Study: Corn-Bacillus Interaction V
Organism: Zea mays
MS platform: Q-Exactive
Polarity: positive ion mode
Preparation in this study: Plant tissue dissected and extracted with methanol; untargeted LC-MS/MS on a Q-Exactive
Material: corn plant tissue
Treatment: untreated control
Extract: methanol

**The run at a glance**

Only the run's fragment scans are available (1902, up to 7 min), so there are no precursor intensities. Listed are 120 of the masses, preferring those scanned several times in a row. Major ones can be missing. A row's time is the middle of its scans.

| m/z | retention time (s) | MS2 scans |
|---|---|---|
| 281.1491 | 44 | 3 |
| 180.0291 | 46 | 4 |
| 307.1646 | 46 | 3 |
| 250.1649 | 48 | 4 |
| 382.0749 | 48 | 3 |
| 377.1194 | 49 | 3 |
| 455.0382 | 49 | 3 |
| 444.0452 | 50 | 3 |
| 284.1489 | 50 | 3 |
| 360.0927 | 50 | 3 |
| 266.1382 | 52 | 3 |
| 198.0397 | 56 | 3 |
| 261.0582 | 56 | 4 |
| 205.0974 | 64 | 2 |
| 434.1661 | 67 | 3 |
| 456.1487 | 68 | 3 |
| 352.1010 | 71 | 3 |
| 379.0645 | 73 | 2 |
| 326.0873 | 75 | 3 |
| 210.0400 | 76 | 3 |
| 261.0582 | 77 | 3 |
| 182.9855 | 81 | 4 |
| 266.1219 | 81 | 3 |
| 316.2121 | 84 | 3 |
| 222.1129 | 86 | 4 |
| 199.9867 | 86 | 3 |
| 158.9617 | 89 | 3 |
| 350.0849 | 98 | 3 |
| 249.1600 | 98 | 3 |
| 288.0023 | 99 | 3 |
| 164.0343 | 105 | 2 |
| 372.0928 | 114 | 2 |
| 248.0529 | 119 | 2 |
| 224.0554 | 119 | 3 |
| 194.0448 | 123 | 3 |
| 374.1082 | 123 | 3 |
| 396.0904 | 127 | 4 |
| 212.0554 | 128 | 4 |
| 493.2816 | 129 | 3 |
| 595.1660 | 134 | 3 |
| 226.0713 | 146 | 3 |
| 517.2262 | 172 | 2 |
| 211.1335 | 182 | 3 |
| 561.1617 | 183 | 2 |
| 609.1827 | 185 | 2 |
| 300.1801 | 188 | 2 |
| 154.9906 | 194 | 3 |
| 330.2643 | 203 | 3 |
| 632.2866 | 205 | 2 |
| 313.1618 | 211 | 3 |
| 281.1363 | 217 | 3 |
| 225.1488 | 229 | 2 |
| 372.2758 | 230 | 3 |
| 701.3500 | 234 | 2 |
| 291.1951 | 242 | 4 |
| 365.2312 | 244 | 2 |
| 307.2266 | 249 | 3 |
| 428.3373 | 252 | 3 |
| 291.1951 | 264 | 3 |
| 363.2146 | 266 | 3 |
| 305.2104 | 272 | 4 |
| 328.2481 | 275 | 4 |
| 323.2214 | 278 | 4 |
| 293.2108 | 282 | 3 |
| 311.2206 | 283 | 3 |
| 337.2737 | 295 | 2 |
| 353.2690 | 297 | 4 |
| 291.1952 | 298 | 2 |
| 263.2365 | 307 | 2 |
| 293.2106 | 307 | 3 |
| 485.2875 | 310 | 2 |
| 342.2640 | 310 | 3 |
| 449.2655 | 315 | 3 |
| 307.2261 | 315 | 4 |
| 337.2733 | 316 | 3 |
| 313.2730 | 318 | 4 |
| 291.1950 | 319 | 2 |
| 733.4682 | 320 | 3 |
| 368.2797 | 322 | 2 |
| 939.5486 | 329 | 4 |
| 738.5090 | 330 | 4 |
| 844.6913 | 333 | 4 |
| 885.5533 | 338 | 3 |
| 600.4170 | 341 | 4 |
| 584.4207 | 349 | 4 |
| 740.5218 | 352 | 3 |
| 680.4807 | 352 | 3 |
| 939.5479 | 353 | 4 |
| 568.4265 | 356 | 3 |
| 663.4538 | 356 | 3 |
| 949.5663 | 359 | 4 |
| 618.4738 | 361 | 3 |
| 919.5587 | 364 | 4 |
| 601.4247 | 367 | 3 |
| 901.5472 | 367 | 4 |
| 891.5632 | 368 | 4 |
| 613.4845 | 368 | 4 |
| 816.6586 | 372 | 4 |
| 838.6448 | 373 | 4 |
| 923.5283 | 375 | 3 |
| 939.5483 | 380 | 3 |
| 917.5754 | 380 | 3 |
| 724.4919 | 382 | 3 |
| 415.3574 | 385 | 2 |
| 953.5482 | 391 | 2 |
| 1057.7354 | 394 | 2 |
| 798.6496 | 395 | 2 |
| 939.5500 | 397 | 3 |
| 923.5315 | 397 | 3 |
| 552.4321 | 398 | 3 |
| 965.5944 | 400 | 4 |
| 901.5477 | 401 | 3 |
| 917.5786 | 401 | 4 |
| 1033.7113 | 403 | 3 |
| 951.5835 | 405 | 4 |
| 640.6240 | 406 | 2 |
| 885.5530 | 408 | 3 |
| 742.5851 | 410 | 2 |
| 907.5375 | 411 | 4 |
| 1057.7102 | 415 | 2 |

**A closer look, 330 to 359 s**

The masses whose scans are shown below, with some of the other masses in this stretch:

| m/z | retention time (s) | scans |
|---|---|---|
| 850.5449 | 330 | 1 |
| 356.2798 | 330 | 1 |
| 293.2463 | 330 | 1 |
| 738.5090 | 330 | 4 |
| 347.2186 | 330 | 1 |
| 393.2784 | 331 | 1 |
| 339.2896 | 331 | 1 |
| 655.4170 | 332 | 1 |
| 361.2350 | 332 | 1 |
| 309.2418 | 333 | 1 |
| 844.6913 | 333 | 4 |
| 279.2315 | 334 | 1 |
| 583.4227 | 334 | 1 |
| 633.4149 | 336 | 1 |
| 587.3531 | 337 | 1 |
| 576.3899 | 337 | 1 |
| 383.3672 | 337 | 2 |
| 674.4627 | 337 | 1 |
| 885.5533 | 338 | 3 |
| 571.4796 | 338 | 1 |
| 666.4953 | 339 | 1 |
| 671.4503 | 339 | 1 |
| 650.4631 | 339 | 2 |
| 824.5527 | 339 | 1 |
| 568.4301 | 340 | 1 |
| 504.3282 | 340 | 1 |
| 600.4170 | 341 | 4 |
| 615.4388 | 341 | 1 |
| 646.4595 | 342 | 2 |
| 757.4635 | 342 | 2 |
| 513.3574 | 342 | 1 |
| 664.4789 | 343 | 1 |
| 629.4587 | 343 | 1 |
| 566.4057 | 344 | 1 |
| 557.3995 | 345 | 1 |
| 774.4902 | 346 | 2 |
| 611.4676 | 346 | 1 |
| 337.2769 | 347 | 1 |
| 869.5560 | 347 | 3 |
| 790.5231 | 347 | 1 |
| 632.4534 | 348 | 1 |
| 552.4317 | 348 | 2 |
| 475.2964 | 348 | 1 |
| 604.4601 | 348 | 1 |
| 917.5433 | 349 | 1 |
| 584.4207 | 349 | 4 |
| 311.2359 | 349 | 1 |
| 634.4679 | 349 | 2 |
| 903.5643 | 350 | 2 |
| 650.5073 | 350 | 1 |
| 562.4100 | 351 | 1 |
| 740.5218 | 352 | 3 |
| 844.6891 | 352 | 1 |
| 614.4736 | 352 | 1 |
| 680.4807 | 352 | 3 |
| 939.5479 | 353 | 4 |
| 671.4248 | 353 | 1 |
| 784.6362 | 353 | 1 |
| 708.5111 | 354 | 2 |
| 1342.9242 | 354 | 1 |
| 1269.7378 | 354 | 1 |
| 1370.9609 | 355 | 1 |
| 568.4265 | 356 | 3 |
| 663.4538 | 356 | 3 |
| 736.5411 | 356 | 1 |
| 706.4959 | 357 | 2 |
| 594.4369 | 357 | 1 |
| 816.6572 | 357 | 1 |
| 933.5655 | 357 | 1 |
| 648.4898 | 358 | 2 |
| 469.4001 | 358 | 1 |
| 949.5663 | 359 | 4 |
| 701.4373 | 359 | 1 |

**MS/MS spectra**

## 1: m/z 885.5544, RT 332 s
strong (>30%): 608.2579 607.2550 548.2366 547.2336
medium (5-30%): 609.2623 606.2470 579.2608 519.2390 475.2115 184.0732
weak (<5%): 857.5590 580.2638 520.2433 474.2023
C55H73N4O6+; most likely C55H72N4O6 as [M+H]+. No structure assigned. Confidence 0.89.

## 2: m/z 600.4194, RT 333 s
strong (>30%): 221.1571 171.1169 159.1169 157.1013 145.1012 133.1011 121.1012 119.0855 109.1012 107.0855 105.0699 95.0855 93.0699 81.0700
Fragments with one fitting formula: 157.1013 C12H13+, 145.1012 C11H13+, 133.1011 C10H13+, 119.0855 C9H11+, 107.0855 C8H11+. Formula: undetermined. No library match.

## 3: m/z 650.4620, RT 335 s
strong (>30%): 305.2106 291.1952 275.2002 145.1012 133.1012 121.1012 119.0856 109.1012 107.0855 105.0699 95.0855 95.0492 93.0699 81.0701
Tentative composition C37H64NO8+. Confidence 0.81.

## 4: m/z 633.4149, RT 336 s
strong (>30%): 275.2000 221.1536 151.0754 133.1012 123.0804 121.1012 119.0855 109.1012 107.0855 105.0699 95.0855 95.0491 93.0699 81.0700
C31H62NaO11+; most likely C31H62O11 as [M+Na]+. No structure assigned. This ion alone may not settle the call. Confidence 0.77.

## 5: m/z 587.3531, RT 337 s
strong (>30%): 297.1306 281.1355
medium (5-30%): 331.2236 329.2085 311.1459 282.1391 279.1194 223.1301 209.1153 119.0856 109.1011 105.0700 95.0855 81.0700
Fragments with one fitting formula: 119.0856 C9H11+, 109.1011 C8H13+, 105.0700 C8H9+, 95.0855 C7H11+, 81.0700 C6H9+. Ranked ion formulas (unconfirmed): C29H51N2O10+ 0.20; C32H52NaO8+ 0.10. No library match.

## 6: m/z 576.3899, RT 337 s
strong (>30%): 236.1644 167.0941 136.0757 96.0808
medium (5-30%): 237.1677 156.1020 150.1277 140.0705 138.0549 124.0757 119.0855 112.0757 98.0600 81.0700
Fragments with one fitting formula: 150.1277 C10H16N+, 119.0855 C9H11+, 96.0808 C6H10N+, 81.0700 C6H9+. Ranked ion formulas (unconfirmed): C33H54NO7+ 0.68. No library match.

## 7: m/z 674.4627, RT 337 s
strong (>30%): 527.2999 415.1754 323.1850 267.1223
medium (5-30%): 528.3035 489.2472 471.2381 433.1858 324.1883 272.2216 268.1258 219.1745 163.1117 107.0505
[M+NH4]+ of C39H60O8, probably CC(C)(C)c1cc(CCC(=O)OCC(CO)(CO)COC(=O)CCc2cc(C(C)(C)C)c(O)c(C(C)(C)C)c2)cc(C(C)(C)C)c1O. Confidence 0.75. Class: Benzene and substituted derivatives.
Possible structures for C39H60O8 [M+NH4]+ (probability): CC(C)(C)c1cc(CCC(=O)OCC(CO)(CO)COC(=O)CCc2cc(C(C)(C)C)c(O)c(C(C)(C)C)c2)cc(C(C)(C)C)c1O: 75%; something else: 25%

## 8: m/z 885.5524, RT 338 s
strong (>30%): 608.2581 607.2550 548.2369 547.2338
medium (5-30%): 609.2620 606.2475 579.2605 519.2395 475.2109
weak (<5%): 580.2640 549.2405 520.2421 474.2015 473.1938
C55H73N4O6+; most likely C55H72N4O6 as [M+H]+. No structure assigned. Confidence 0.88.

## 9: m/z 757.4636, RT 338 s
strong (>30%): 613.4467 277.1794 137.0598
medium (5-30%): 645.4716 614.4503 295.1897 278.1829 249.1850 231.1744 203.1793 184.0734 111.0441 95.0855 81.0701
Fragments with one fitting formula: 95.0855 C7H11+, 81.0701 C6H9+. Formula: undetermined. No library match.

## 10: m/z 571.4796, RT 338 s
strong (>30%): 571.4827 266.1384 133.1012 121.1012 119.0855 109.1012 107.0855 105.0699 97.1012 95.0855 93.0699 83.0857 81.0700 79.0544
Fragments with one fitting formula: 119.0855 C9H11+, 107.0855 C8H11+, 95.0855 C7H11+, 93.0699 C7H9+, 81.0700 C6H9+. Ranked ion formulas (unconfirmed): C31H63N4O5+ 0.11. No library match.

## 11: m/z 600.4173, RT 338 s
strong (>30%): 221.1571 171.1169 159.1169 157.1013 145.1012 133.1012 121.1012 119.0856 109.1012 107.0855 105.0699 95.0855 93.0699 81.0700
Fragments with one fitting formula: 157.1013 C12H13+, 145.1012 C11H13+, 133.1012 C10H13+, 119.0856 C9H11+, 107.0855 C8H11+. Formula: undetermined. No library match.

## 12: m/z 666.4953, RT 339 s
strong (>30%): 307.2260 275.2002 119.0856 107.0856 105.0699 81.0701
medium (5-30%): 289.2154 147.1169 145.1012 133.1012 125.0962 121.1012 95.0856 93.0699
Fragments with one fitting formula: 133.1012 C10H13+, 119.0856 C9H11+, 107.0856 C8H11+, 105.0699 C8H9+, 81.0701 C6H9+. Ranked ion formulas (unconfirmed): C38H68NO8+ 0.69. The first would be C38H67NO8 as [M+H]+. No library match.

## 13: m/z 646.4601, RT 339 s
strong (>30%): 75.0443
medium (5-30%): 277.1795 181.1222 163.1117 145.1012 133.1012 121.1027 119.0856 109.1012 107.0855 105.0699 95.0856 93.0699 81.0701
Fragments with one fitting formula: 145.1012 C11H13+, 133.1012 C10H13+, 119.0856 C9H11+, 81.0701 C6H9+, 75.0443 C3H7O2+. Formula: undetermined. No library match.

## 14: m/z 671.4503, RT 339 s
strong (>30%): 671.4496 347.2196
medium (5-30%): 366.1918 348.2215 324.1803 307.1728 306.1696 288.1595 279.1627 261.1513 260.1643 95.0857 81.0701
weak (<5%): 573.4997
Fragments with one fitting formula: 95.0857 C7H11+, 81.0701 C6H9+. Formula: undetermined. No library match.

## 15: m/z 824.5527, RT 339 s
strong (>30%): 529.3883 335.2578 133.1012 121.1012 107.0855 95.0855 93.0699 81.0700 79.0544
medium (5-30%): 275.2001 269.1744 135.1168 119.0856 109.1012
Fragments with one fitting formula: 107.0855 C8H11+, 95.0855 C7H11+, 93.0699 C7H9+, 81.0700 C6H9+, 79.0544 C6H7+. Formula: undetermined. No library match.

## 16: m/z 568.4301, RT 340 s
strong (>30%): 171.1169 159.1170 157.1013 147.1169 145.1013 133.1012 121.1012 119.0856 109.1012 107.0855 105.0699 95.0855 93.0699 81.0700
Fragments with one fitting formula: 145.1013 C11H13+, 119.0856 C9H11+, 107.0855 C8H11+, 105.0699 C8H9+, 95.0855 C7H11+. Ranked ion formulas (unconfirmed): C31H58N3O6+ 0.11. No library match.

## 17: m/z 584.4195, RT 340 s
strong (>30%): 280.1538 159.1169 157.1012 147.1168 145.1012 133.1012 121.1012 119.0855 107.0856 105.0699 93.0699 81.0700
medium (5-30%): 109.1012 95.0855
Fragments with one fitting formula: 145.1012 C11H13+, 133.1012 C10H13+, 119.0855 C9H11+, 107.0856 C8H11+, 105.0699 C8H9+. Formula: undetermined. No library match.

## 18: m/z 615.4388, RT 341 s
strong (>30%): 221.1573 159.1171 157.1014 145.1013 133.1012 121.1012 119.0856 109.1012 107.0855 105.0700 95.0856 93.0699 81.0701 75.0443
Composition C41H59O4+; not identified further. Confidence 0.93.

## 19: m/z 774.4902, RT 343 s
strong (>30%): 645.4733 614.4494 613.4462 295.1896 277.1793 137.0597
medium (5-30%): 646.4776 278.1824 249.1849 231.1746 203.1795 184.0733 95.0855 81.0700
Fragments with one fitting formula: 95.0855 C7H11+, 81.0700 C6H9+. Formula: undetermined. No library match.

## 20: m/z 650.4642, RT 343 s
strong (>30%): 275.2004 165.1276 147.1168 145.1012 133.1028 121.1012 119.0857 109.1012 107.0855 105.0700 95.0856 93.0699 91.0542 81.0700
Tentative composition C37H64NO8+. Confidence 0.81.

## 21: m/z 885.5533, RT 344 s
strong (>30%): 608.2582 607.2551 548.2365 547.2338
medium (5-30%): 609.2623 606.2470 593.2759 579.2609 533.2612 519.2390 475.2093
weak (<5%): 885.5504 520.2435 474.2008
C55H73N4O6+; most likely C55H72N4O6 as [M+H]+. No structure assigned. Confidence 0.87.

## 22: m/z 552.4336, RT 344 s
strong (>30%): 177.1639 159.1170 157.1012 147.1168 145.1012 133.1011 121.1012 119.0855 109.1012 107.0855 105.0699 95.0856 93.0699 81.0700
Fragments with one fitting formula: 145.1012 C11H13+, 119.0855 C9H11+, 107.0855 C8H11+, 95.0856 C7H11+, 81.0700 C6H9+. Formula: undetermined. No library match.

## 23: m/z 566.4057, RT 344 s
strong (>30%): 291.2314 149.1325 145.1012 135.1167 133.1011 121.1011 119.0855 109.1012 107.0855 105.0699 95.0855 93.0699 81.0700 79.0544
C32H56NO7+; most likely C32H52O7 as [M+NH4]+. No structure assigned. Confidence 0.96.

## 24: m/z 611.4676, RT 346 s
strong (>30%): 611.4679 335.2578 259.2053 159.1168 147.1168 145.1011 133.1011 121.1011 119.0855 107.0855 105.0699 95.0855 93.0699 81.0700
Composition C39H63O5+; not identified further. Confidence 0.99.

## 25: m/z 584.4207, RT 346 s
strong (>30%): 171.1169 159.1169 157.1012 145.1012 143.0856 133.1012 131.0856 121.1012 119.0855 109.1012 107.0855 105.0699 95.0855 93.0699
Fragments with one fitting formula: 157.1012 C12H13+, 145.1012 C11H13+, 133.1012 C10H13+, 119.0855 C9H11+, 105.0699 C8H9+. Formula: undetermined. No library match.

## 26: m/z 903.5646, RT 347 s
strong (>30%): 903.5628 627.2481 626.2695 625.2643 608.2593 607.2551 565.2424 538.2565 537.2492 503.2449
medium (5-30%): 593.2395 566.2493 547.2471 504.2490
Tentative composition C55H75N4O7+. This scan alone may not settle the call. Confidence 0.73.
Possible structures for C55H74N4O7 [M+H]+ (probability): C=Cc1c(C)c2cc3nc(c4c5nc(cc6[nH]c(cc1[nH]2)c(C)c6CC)C(C)=C5C(=O)OC4(O)C(=O)OC)C(CCC(=O)OCC=C(C)CCCC(C)CCCC(C)CCCC(C)C)C3C: 7%; CCC1=C(C)C2=NC1=CC1=C(C)C3=C(O)C(O)(C(=O)OC)C(=C4NC(=CC5=NC(=C2)C(C(C)=O)=C5C)C(C)C4CCC(=O)OCC=C(C)CCCC(C)CCCC(C)CCCC(C)C)C3=N1: 4%; something else: 89%

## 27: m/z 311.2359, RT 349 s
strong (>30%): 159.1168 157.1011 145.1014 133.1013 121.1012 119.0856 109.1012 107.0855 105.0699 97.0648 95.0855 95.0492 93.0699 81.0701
Composition C22H31O+; not identified further. Confidence 0.99.
Possible structures (probability): Desogestrel, C#CC1(O)CCC2C3CCC4=CCCCC4C3C(=C)CC21CC as [M+H]+: 7%; CC(C=CC=C(C)C1=CC2=C(C)CCCC2(C)CCC1)=CC=O as [M+H]+: 7%; CC(C=CC=C(C)C1=CC2=C(CCC1)CCCC2(C)C)=CC=O as [M+H]+: 6%; CC12Cc3cocc3CC1CCC1C2CCC2(C)C1CCC2(C)O as [M+H-H2O]+: 4%; something else: 76%

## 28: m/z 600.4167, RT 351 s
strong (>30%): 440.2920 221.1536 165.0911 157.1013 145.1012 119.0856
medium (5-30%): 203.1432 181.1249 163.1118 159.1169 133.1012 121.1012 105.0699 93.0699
Tentative composition C40H55O4+. What was isolated is the M+1 isotope of that ion. Confidence 0.70.

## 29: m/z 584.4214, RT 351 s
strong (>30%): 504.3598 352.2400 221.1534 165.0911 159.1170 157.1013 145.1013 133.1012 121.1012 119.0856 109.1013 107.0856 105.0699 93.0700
Fragments with one fitting formula: 157.1013 C12H13+, 145.1013 C11H13+, 133.1012 C10H13+, 119.0856 C9H11+, 105.0699 C8H9+. Formula: undetermined. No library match.

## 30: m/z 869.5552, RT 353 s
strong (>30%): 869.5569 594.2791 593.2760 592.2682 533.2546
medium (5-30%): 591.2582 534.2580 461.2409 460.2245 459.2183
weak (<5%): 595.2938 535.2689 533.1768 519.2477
Tentative composition C55H73N4O5+. This ion alone may not settle the call. Confidence 0.68.

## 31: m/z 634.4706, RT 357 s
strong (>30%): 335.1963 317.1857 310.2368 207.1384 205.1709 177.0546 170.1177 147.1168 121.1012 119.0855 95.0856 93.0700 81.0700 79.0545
Fragments with one fitting formula: 147.1168 C11H15+, 95.0856 C7H11+, 93.0700 C7H9+, 81.0700 C6H9+, 79.0545 C6H7+. Formula: undetermined. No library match.

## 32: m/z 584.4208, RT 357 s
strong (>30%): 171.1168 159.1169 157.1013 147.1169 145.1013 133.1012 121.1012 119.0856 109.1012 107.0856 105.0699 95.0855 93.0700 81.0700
Fragments with one fitting formula: 145.1013 C11H13+, 133.1012 C10H13+, 119.0856 C9H11+, 109.1012 C8H13+, 105.0699 C8H9+. Formula: undetermined. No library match.

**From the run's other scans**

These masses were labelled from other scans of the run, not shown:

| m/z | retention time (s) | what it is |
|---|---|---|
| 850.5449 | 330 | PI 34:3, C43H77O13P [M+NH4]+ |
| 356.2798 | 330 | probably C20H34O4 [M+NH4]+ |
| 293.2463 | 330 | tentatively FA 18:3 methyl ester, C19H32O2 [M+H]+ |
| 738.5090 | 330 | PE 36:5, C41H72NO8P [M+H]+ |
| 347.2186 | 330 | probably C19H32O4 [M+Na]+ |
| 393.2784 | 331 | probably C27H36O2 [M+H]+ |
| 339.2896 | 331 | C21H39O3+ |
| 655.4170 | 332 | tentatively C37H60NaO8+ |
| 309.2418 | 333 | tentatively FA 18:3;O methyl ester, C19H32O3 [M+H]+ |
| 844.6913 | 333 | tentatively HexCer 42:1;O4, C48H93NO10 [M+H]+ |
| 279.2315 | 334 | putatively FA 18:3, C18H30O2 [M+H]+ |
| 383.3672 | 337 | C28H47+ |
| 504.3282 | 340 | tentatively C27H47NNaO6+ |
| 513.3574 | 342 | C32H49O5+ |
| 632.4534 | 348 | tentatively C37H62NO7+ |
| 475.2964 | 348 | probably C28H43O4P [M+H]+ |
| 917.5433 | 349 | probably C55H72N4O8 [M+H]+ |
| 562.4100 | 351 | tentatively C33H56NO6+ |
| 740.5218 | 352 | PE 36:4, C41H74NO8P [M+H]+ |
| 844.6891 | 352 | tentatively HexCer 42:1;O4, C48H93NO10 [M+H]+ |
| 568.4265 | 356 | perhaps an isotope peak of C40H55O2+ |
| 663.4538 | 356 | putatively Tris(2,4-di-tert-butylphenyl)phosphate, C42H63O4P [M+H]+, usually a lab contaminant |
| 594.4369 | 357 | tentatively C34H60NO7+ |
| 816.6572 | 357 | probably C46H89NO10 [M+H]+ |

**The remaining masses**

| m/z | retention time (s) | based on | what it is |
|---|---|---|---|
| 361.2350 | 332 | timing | probably [M+Na]+ of the molecule that gives 356.2798 (C20H34O4) |
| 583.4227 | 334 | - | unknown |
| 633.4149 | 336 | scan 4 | probably C31H62O11 [M+Na]+ |
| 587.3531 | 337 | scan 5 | unknown |
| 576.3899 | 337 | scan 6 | unknown |
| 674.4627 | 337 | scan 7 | likely CC(C)(C)c1cc(CCC(=O)OCC(CO)(CO)COC(=O)CCc2cc(C(C)(C)C)c(O)c(C(C)(C)C)c2)cc(C(C)(C)C)c1O, C39H60O8 [M+NH4]+, usually a lab contaminant |
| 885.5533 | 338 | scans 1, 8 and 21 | probably C55H72N4O6 [M+H]+ |
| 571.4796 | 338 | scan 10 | unknown |
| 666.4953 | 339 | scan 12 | unknown |
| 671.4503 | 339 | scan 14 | unknown |
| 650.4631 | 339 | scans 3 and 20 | tentatively C37H64NO8+ |
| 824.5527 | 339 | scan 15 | unknown |
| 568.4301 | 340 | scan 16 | unknown |
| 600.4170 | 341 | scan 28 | perhaps an isotope peak of C40H55O4+ |
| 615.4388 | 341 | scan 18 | C41H59O4+ |
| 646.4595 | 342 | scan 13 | unknown |
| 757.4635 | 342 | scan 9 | unknown |
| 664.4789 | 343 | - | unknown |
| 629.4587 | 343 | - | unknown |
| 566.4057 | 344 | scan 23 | probably C32H52O7 [M+NH4]+ |
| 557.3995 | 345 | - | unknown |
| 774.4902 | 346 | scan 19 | unknown |
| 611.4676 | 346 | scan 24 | C39H63O5+ |
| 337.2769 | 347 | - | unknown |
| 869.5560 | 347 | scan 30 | tentatively C55H73N4O5+ |
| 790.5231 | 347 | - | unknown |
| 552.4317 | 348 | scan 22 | unknown |
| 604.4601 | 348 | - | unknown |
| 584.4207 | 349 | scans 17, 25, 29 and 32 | unknown |
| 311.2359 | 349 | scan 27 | C22H31O+ |
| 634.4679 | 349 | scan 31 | unknown |
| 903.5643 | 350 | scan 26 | tentatively C55H75N4O7+ |
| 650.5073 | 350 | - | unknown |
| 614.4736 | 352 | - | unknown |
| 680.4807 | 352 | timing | probably [M+NH4]+ of the molecule that gives 663.4538 (putatively Tris(2,4-di-tert-butylphenyl)phosphate), usually a lab contaminant |
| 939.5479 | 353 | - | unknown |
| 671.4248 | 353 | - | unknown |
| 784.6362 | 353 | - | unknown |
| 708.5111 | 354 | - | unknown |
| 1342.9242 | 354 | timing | probably [2M+NH4]+ of the molecule that gives 663.4538 (putatively Tris(2,4-di-tert-butylphenyl)phosphate), usually a lab contaminant |
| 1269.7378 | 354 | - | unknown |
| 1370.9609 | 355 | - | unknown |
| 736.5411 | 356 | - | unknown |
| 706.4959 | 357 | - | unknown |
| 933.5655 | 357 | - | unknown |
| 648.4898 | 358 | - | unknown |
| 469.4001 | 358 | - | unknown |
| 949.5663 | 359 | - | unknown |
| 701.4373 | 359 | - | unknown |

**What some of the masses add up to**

- At 330 s, 2 masses probably come from one molecule, C20H34O4: 356.2798 [M+NH4]+ and 361.2350 [M+Na]+.
- At 356 s, 3 masses probably come from one molecule, putatively Tris(2,4-di-tert-butylphenyl)phosphate (C42H63O4P), usually a lab contaminant: 663.4538 [M+H]+, 680.4807 [M+NH4]+ and 1342.9242 [2M+NH4]+.